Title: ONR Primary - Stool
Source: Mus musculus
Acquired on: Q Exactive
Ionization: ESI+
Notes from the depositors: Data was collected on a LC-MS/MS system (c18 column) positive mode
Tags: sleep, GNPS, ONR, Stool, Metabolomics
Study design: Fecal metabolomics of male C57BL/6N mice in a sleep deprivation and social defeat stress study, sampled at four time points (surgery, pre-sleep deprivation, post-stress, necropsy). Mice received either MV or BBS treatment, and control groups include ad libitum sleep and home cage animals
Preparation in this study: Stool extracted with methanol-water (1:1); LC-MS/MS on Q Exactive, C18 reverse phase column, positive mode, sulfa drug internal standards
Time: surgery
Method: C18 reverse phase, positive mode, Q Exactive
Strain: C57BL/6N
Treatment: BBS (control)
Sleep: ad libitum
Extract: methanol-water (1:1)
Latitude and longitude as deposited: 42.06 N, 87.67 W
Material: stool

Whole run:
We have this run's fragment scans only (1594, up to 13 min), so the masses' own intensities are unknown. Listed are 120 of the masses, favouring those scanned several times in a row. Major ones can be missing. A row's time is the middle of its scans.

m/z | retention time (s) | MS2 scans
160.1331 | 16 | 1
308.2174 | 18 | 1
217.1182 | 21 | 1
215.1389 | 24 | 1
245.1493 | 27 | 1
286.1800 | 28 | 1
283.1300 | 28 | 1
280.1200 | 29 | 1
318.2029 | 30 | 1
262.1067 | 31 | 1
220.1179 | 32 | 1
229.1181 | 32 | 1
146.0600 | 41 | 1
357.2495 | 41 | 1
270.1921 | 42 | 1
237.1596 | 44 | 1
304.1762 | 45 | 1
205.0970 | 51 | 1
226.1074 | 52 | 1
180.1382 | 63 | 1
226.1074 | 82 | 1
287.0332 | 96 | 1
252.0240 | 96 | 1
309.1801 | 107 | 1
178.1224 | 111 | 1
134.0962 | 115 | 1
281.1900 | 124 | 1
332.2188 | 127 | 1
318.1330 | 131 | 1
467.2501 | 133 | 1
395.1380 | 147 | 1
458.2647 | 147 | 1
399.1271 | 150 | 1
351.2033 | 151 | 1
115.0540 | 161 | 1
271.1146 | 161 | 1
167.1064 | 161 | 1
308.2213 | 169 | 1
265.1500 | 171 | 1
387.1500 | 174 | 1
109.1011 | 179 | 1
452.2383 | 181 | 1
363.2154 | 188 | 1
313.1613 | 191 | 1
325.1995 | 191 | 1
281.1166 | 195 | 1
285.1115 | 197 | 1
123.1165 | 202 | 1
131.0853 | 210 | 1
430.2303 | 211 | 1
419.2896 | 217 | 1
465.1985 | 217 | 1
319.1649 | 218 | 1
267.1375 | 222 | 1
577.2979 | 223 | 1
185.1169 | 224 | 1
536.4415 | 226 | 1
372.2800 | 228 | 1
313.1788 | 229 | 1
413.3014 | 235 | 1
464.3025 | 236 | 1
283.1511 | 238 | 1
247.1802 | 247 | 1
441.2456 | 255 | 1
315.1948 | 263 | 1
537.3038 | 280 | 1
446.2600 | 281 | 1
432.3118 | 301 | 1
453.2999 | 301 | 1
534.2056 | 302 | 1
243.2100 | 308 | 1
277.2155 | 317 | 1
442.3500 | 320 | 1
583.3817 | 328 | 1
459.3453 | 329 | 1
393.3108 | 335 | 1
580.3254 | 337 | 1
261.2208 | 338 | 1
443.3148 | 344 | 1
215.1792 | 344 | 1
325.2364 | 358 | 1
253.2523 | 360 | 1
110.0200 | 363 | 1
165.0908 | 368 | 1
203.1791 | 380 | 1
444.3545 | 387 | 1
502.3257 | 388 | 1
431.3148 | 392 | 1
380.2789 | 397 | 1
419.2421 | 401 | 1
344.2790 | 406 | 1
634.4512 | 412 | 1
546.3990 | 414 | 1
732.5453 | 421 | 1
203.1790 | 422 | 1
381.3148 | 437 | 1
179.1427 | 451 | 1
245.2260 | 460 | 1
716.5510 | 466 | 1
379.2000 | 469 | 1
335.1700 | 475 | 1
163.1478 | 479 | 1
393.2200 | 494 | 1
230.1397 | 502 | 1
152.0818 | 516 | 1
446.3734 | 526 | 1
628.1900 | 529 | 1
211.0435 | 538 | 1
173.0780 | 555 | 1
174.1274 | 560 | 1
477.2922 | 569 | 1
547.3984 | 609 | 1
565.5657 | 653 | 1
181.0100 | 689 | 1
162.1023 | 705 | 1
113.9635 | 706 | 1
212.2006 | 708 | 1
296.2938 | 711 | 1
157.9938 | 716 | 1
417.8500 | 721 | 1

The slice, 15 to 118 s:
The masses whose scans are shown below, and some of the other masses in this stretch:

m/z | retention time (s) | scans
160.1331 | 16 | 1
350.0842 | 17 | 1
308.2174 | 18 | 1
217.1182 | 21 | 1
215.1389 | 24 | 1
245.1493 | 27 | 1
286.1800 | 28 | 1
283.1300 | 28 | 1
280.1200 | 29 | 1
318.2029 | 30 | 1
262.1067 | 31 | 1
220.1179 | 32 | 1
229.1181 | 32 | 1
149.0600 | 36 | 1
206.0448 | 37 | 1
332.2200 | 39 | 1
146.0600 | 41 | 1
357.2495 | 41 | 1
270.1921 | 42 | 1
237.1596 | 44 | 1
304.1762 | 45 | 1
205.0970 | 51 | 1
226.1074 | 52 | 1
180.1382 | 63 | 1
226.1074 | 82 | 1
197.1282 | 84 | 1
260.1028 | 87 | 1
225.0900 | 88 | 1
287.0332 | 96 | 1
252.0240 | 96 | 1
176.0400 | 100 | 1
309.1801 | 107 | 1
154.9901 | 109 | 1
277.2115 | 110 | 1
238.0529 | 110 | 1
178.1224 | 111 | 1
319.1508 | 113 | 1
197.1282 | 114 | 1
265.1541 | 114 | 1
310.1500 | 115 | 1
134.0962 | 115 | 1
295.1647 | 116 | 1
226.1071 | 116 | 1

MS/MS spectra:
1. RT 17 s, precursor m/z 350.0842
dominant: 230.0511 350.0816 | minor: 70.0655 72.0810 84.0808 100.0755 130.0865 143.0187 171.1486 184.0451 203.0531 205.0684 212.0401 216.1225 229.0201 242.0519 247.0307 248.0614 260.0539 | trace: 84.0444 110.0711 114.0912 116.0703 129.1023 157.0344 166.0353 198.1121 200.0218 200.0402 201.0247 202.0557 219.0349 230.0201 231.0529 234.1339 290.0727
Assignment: Low-mass fragments fit 130.0865 C6H12NO2+, 129.1023 C6H13N2O+, 116.0703 C5H10NO2+, 110.0711 C5H8N3+, 100.0755 C5H10NO+, 84.0808 C5H10N+, 72.0810 C4H10N+, 70.0655 C4H8N+.

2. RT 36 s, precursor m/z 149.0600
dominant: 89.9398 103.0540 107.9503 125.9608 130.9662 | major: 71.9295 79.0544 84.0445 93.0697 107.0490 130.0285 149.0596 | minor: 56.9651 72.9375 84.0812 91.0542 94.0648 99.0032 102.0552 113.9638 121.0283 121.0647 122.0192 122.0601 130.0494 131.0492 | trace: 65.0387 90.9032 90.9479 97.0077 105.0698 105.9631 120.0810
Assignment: Likely formula C9H8O2 ([M+H]+, ion C9H9O2+).

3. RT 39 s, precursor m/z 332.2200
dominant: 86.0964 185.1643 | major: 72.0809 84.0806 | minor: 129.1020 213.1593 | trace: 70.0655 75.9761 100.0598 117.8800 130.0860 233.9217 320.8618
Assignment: Low-mass fragments fit 129.1020 C6H13N2O+, 86.0964 C5H12N+, 84.0806 C5H10N+, 72.0809 C4H10N+.

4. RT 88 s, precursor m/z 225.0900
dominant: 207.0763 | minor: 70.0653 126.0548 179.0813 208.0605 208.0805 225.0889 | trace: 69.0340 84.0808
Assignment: Low-mass fragments fit 70.0653 C4H8N+.

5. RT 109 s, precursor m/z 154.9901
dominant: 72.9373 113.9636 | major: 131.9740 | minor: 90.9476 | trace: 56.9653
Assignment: Reads as inorganic or metal-containing ion. Estimated probability 0.80.

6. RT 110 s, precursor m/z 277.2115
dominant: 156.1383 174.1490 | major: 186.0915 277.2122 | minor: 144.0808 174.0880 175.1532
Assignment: Ion formula probably C13H29N2O4+. Estimated probability 0.66.
Fragment ions:
m/z 277.2122 C13H29N2O4+ precursor
m/z 174.1490 C9H20NO2+ (loss of C4H9NO2)
m/z 156.1383 C9H18NO+ (loss of C4H11NO3)
m/z 144.0808 C10H10N+

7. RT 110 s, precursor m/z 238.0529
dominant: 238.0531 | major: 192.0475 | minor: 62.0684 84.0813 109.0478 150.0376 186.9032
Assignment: Ion formula probably C11H12NO3S+. Estimated probability 0.61.
Fragment ions:
m/z 238.0531 C11H12NO3S+ precursor
m/z 192.0475 C10H10NOS+ (loss of CH2O2)
m/z 150.0376 C8H8NS+ (loss of C3H4O3)

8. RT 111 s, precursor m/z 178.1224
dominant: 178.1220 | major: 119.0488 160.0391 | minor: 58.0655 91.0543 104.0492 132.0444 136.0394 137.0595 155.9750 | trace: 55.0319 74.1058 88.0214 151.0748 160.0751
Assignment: Likely formula C11H15NO ([M+H]+, ion C11H16NO+). Estimated probability 0.88.
Fragment ions:
m/z 178.1220 C11H16NO+ precursor
m/z 119.0488 C8H7O+ (loss of C3H9N)
m/z 104.0492 C7H6N+ (loss of C4H10O)
m/z 91.0543 C7H7+ (loss of C4H9NO)
m/z 58.0655 C3H8N+ (loss of C8H8O)

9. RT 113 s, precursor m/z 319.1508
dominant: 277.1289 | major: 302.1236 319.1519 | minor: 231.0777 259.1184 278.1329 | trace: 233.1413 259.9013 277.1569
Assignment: Ion formula probably C14H19N6O3+. Estimated probability 0.77.
Fragment ions:
m/z 319.1519 C14H19N6O3+ precursor
m/z 302.1236 C14H16N5O3+ (loss of NH3)
m/z 277.1289 C13H17N4O3+ (loss of CH2N2)
m/z 259.1184 C13H15N4O2+ (loss of CH4N2O)

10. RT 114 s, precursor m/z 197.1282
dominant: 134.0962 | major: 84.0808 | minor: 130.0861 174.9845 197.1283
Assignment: [M+H]+ of C10H16N2O2, probably alpha-Amino-1H-pyrrole-1-hexanoic acid, NC(CCCCn1cccc1)C(=O)O. Estimated probability 0.72. Likely class: Carboxylic acids and derivatives.
Ranked candidates for C10H16N2O2 [M+H]+:
0.72 alpha-Amino-1H-pyrrole-1-hexanoic acid, NC(CCCCn1cccc1)C(=O)O
0.28 not listed
Fragment ions:
m/z 197.1283 C10H17N2O2+ precursor
m/z 134.0962 C9H12N+ (loss of CH5NO2)
m/z 130.0861 C6H12NO2+ (piece *CCCCC(N)C(=O)O)
m/z 84.0808 C5H10N+ (loss of C5H7NO2)

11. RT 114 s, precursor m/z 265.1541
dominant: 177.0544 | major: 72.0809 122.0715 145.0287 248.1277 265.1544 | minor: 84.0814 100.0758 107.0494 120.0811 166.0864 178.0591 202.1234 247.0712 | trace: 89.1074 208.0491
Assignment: [M+H]+ of C14H20N2O3, probably Feruloylputrescine, COc1cc(C=CC(=O)NCCCCN)ccc1O. Estimated probability 0.89. Likely class: Cinnamic acids and derivatives.
Ranked candidates for C14H20N2O3 [M+H]+:
0.89 Feruloylputrescine, COc1cc(C=CC(=O)NCCCCN)ccc1O
0.11 not listed
Fragment ions:
m/z 265.1544 C14H21N2O3+ precursor
m/z 248.1277 C14H18NO3+ (loss of NH3)
m/z 202.1234 C13H16NO+ (loss of CH5NO2)
m/z 177.0544 C10H9O3+ feruloyl acylium
m/z 166.0864 C9H12NO2+ (loss of C5H9NO)
m/z 145.0287 C9H5O2+
m/z 122.0715 C8H10O+•
m/z 120.0811 C8H10N+ (loss of C6H11NO3)
m/z 107.0494 C7H7O+ (loss of C7H14N2O2)
m/z 100.0758 C5H10NO+ (loss of C9H11NO2)
m/z 89.1074 C4H13N2+ (piece *NCCCCN)
m/z 84.0814 C5H10N+ (loss of C9H11NO3)
m/z 72.0809 C4H10N+ (piece *CCCCN)

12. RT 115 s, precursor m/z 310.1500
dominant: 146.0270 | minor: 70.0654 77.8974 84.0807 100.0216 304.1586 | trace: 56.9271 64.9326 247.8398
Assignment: Low-mass fragments fit 84.0807 C5H10N+, 70.0654 C4H8N+.

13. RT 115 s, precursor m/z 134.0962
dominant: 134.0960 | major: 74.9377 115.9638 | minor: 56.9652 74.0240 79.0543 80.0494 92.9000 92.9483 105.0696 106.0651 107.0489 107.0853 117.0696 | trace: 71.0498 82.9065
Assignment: The ion is C9H12N+. Possibly formed in the source.

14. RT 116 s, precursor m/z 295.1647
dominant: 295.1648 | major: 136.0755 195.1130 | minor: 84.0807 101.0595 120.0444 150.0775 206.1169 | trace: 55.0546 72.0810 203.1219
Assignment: Likely formula C15H22N2O4 ([M+H]+, ion C15H23N2O4+). Estimated probability 0.72.
Ranked candidates for C15H22N2O4 [M+H]+:
0.13 2-(6-aminohexanoylamino)-3-(4-hydroxyphenyl)propanoic acid, NCCCCCC(=O)NC(Cc1ccc(O)cc1)C(=O)O
0.87 not listed
Fragment ions:
m/z 295.1648 C15H23N2O4+ precursor
m/z 206.1169 C12H16NO2+ (loss of C3H7NO2)
m/z 195.1130 C10H15N2O2+ (loss of C5H8O2)
m/z 136.0755 C8H10NO+ (loss of C7H13NO3)
m/z 120.0444 C7H6NO+ (loss of C8H17NO3)
m/z 101.0595 C5H9O2+ (loss of C10H14N2O2)
m/z 84.0807 C5H10N+
m/z 72.0810 C4H10N+
m/z 55.0546 C4H7+

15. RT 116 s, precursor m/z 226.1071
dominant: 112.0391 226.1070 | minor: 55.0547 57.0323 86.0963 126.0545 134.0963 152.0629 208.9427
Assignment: Ion formula probably C11H16NO4+. This scan alone may not settle the call. Estimated probability 0.78.
Fragment ions:
m/z 226.1070 C11H16NO4+ precursor
m/z 134.0963 C9H12N+ (loss of C2H4O4)
m/z 126.0545 C6H8NO2+ (loss of C5H8O2)
m/z 112.0391 C5H6NO2+ (loss of C6H10O2)
m/z 86.0963 C5H12N+ (loss of C6H4O4)
m/z 55.0547 C4H7+ (loss of C7H9NO4)

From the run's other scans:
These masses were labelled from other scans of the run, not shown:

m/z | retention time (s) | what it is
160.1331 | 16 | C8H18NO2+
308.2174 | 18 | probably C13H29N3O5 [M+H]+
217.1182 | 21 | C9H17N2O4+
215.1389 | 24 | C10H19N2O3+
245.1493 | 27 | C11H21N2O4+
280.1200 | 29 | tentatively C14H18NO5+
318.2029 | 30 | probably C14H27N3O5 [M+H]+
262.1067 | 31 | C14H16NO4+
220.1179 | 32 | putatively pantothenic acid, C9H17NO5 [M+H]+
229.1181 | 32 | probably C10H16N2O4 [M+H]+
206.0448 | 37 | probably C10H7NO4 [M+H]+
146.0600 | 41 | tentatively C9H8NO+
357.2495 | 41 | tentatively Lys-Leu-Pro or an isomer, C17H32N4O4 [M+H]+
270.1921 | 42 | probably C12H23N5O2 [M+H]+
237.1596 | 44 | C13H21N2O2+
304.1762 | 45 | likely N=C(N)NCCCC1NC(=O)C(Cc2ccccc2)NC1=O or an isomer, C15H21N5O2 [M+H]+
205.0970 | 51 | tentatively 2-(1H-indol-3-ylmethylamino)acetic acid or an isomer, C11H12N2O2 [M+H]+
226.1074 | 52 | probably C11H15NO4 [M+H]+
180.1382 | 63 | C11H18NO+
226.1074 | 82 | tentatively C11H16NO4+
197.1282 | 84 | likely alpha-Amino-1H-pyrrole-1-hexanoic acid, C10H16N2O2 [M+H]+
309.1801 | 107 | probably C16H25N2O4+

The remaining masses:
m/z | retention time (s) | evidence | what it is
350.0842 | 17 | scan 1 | unknown
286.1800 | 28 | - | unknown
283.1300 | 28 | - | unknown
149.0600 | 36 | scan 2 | probably C9H8O2 [M+H]+
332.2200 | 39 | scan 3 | unknown
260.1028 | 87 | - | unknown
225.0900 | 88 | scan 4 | unknown
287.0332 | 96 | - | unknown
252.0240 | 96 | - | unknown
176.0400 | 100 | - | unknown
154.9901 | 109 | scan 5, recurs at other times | probably an inorganic or metal-containing ion (perhaps background, or a peak's tail)
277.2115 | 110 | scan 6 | tentatively C13H29N2O4+
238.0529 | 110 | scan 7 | tentatively C11H12NO3S+
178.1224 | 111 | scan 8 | probably C11H15NO [M+H]+
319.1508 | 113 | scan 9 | tentatively C14H19N6O3+
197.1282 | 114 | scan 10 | likely alpha-Amino-1H-pyrrole-1-hexanoic acid, C10H16N2O2 [M+H]+
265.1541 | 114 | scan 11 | likely Feruloylputrescine, C14H20N2O3 [M+H]+
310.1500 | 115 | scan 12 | unknown
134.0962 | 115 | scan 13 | probably C9H12N+
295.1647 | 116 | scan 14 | probably C15H22N2O4 [M+H]+
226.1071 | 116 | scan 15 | tentatively C11H16NO4+